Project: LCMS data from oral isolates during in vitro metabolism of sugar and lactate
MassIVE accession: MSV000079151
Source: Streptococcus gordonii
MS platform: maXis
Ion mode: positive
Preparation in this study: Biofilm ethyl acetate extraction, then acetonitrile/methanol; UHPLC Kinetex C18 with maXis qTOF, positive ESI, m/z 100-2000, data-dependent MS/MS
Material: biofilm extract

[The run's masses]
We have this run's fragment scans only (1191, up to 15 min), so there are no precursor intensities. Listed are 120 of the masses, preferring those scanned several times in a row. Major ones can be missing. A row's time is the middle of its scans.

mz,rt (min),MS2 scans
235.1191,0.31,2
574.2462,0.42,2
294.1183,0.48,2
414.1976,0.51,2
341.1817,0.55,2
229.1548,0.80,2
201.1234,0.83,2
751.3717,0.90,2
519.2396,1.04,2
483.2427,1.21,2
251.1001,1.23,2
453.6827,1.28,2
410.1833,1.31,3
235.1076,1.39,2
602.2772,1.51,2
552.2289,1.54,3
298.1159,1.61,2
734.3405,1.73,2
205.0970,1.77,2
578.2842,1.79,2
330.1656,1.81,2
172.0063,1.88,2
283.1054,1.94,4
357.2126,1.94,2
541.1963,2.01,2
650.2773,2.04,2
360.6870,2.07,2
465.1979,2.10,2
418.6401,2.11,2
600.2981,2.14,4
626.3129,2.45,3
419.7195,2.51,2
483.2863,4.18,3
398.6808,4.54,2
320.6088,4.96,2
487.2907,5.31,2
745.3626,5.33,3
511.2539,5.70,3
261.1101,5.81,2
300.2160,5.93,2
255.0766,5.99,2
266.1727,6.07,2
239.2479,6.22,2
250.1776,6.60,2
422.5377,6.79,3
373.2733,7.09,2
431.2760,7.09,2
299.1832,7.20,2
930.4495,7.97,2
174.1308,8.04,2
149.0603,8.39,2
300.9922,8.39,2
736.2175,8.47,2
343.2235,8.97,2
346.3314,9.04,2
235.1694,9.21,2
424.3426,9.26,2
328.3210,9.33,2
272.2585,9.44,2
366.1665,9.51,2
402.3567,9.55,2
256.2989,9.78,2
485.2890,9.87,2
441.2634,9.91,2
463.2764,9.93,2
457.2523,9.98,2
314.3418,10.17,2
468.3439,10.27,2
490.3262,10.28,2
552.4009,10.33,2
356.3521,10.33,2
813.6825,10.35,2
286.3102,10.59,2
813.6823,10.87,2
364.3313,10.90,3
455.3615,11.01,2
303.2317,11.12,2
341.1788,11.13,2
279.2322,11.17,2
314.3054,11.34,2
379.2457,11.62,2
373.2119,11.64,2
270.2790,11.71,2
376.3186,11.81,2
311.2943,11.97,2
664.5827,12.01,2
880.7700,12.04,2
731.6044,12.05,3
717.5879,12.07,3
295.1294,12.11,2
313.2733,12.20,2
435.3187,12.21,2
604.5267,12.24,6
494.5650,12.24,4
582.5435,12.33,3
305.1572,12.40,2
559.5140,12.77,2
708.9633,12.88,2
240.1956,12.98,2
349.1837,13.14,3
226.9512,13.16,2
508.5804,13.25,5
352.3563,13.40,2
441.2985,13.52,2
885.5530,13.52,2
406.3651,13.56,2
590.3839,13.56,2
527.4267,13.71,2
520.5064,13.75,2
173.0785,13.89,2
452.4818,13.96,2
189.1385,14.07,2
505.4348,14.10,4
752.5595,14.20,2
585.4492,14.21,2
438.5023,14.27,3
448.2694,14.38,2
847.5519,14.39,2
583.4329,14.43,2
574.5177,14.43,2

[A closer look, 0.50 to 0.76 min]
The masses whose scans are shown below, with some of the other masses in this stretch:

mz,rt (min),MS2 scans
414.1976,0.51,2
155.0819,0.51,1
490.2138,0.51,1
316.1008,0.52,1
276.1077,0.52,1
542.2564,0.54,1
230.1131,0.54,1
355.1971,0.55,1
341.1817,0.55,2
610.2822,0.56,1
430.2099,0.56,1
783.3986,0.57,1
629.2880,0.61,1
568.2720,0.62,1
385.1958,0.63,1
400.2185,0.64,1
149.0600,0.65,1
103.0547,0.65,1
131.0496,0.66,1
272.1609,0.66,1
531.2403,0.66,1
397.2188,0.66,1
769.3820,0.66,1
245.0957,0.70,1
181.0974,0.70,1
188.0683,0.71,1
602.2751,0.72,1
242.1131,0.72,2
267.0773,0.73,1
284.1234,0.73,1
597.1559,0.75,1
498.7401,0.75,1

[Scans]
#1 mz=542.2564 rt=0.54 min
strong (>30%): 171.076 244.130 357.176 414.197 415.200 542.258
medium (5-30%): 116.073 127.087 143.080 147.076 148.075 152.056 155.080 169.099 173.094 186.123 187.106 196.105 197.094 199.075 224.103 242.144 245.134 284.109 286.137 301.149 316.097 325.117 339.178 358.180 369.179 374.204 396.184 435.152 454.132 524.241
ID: Tentative formulas, best first: C21H40N3O13+, score 0.16. Losses from the precursor: H2O to 524.241, C8H13NO5 to 339.178.

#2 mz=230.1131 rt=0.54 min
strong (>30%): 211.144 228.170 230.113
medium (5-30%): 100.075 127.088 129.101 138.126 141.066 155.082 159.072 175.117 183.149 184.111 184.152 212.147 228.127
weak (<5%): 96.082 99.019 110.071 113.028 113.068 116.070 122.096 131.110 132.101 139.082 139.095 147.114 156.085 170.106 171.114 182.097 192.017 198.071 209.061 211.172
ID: Small ions: 127.088 C6H11N2O+, 116.070 C5H10NO2+, 96.082 C6H10N+.

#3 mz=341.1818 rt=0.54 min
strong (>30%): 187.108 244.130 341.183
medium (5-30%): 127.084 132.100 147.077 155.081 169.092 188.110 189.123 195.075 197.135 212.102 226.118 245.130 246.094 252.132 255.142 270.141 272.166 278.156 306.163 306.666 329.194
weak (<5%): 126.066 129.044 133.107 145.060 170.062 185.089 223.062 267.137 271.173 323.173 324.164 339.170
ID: C15H25N4O5+; most likely C15H24N4O5 as [M+H]+. No structure assigned. (p = 0.75).
Possible structures for C15H24N4O5 [M+H]+ (probability): CC(NC(=O)C1CCCN1C(=O)CNC(=O)C1CCCN1)C(=O)O: 0.44; CC(NC(=O)CNC(=O)C1CCCN1)C(=O)N1CCCC1C(=O)O (in silico): 0.03; not listed: 0.53

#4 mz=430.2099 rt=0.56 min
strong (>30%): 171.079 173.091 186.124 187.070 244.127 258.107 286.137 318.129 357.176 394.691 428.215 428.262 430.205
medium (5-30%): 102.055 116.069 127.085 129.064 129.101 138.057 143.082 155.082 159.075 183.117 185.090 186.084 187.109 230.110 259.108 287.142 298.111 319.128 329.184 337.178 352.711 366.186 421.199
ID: Small ions: 116.069 C5H10NO2+, 102.055 C4H8NO2+.

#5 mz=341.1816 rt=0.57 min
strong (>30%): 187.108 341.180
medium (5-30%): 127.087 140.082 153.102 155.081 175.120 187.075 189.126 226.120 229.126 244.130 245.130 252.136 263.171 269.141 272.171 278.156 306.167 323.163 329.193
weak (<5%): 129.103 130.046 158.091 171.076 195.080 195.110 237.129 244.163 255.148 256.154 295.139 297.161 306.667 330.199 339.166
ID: C15H25N4O5+; most likely C15H24N4O5 as [M+H]+. No structure assigned. A better scan would help confirm this. (p = 0.70).
Possible structures for C15H24N4O5 [M+H]+ (probability): CC(NC(=O)C1CCCN1C(=O)CNC(=O)C1CCCN1)C(=O)O: 0.27; not listed: 0.73

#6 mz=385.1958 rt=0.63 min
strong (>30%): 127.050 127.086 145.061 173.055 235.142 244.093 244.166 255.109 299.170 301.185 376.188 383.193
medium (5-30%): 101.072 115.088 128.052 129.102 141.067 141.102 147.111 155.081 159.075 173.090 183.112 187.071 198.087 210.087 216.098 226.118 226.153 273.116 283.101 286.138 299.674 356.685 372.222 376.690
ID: Small ions: 147.111 C6H15N2O2+, 115.088 C5H11N2O+, 101.072 C4H9N2O+.

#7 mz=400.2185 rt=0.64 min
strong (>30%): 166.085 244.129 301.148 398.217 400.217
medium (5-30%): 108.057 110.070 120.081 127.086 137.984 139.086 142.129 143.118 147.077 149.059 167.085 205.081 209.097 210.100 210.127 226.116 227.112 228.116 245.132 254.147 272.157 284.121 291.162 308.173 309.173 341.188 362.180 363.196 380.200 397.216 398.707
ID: Ion formula probably C17H30N5O6+. A better scan would help confirm this. (p = 0.62).
Possible structures for C17H29N5O6 [M+H]+ (probability): CC(NC(=O)C1CCCN1C(=O)CNC(=O)C(N)C(C)C)C(=O)NCC(=O)O (in silico): 0.12; not listed: 0.88

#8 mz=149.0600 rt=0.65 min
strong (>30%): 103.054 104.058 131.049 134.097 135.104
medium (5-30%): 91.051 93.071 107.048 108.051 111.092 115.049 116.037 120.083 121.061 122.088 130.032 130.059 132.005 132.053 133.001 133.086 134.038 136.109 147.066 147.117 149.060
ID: Peaks explained: 131.049 C9H7O+, 107.048 C7H7O+, 103.054 C8H7+. Composition C9H9O2+; not identified further. Some main peaks are unassigned, so the spectrum may be mixed.

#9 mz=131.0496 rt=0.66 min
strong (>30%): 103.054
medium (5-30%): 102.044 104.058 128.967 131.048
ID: Composition C9H7O+; not identified further. (p = 0.99).
Possible structures for C9H8O2 [M+H-H2O]+ (probability): Cinnamic acid, O=C(O)C=Cc1ccccc1: 0.20; not listed: 0.80

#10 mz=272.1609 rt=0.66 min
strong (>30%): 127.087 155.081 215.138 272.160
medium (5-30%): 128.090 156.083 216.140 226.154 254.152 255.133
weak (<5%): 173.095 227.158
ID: Peaks explained: 255.133 C12H19N2O4+, 226.154 C11H20N3O2+, 215.138 C10H19N2O3+, 155.081 C7H11N2O2+, 127.087 C6H11N2O+. Tentatively Gly-Pro-Val, CC(C)C(NC(=O)C1CCCN1C(=O)CN)C(=O)O or a related isomer (C12H21N3O4, [M+H]+). (p = 0.59)

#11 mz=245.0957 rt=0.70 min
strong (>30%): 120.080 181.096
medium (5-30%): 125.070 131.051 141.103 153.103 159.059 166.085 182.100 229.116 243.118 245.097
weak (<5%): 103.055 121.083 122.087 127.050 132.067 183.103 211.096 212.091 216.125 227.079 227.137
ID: C10H17N2O3S+; most likely C10H16N2O3S as [M+H]+. No structure assigned. A better scan would help confirm this. (p = 0.82).
Possible structures for C10H16N2O3S [M+H]+ (probability): Cyclo(L-Pro-OMet), C[S+]([O-])CCC1NC(=O)C2CCCN2C1=O: 0.17; CS(=O)CCN1CC(=O)N2CCCC2C1=O: 0.03; not listed: 0.80

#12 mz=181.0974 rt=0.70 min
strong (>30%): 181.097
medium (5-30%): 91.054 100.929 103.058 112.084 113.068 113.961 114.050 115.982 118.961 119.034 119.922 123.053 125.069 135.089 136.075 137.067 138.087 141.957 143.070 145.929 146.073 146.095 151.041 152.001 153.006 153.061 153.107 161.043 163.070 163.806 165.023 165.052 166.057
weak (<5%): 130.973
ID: Ion formula probably C9H13N2O2+. A better scan would help confirm this.

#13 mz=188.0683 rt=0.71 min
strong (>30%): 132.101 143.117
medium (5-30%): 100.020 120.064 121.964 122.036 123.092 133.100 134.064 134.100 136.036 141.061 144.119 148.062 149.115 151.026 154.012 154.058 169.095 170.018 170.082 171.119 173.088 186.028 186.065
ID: Composition C9H11NNaO2+; not identified further. Another ion of the same compound would help confirm this. Some main peaks are unassigned, so the spectrum may be mixed.

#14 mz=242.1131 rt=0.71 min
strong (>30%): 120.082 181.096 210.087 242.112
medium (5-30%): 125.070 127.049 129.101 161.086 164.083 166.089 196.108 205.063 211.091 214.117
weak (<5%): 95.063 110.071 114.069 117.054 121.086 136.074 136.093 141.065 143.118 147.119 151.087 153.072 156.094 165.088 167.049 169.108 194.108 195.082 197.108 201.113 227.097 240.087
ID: Tentative formulas, best first: C10H16N3O4+, score 0.33. Losses from the precursor: CO to 214.117, CH4O to 210.087.

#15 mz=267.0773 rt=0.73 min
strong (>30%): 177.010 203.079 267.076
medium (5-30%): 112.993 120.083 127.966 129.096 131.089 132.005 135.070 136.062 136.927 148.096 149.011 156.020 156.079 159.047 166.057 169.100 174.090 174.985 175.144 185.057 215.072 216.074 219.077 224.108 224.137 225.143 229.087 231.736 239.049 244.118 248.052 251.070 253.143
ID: Appears at about the same time as scan 11, and the two masses fit one molecule, C10H16N2O3S, as [M+H]+ there and [M+Na]+ here. So this ion is probably C10H16N2NaO3S+.
Possible structures for C10H16N2O3S [M+Na]+ (probability): Cyclo(L-Pro-OMet), C[S+]([O-])CCC1NC(=O)C2CCCN2C1=O: 0.26; not listed: 0.74

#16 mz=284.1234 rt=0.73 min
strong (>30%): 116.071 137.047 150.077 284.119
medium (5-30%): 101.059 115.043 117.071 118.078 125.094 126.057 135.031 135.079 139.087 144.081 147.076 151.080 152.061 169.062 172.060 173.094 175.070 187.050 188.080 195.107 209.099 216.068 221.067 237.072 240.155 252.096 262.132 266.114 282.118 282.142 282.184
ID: Tentative formulas, best first: C12H18N3O5+, score 0.16. Losses from the precursor: CH4O to 252.096. Small ions: 116.071 C5H10NO2+.

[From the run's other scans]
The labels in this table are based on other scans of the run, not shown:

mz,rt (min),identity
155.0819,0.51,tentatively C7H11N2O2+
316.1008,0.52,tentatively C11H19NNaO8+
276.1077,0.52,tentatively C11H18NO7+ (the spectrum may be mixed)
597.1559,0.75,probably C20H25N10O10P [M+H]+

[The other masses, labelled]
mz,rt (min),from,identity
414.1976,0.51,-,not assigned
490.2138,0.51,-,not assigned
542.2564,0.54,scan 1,not assigned
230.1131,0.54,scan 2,not assigned
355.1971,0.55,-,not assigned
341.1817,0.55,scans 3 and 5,probably C15H24N4O5 [M+H]+
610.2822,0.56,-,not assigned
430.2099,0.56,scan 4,not assigned
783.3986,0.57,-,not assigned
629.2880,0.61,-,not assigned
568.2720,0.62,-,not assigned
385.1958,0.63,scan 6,not assigned
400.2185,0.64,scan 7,tentatively C17H30N5O6+
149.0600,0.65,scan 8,probably C9H9O2+ (the spectrum may be mixed)
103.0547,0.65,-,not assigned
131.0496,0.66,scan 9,C9H7O+
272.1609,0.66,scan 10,"tentatively Gly-Pro-Val or an isomer, C12H21N3O4 [M+H]+"
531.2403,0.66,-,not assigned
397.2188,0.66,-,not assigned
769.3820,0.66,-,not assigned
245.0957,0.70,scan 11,probably C10H16N2O3S [M+H]+
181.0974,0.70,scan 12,tentatively C9H13N2O2+
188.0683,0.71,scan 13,probably C9H11NNaO2+ (the spectrum may be mixed)
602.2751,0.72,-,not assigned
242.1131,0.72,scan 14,not assigned
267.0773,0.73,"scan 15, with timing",probably [M+Na]+ of the molecule that gives 245.0957 (C10H16N2O3S)
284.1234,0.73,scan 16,not assigned
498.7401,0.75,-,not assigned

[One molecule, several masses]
- At 0.70 min, 2 masses probably come from one molecule, C10H16N2O3S: 245.0957 [M+H]+ and 267.0773 [M+Na]+.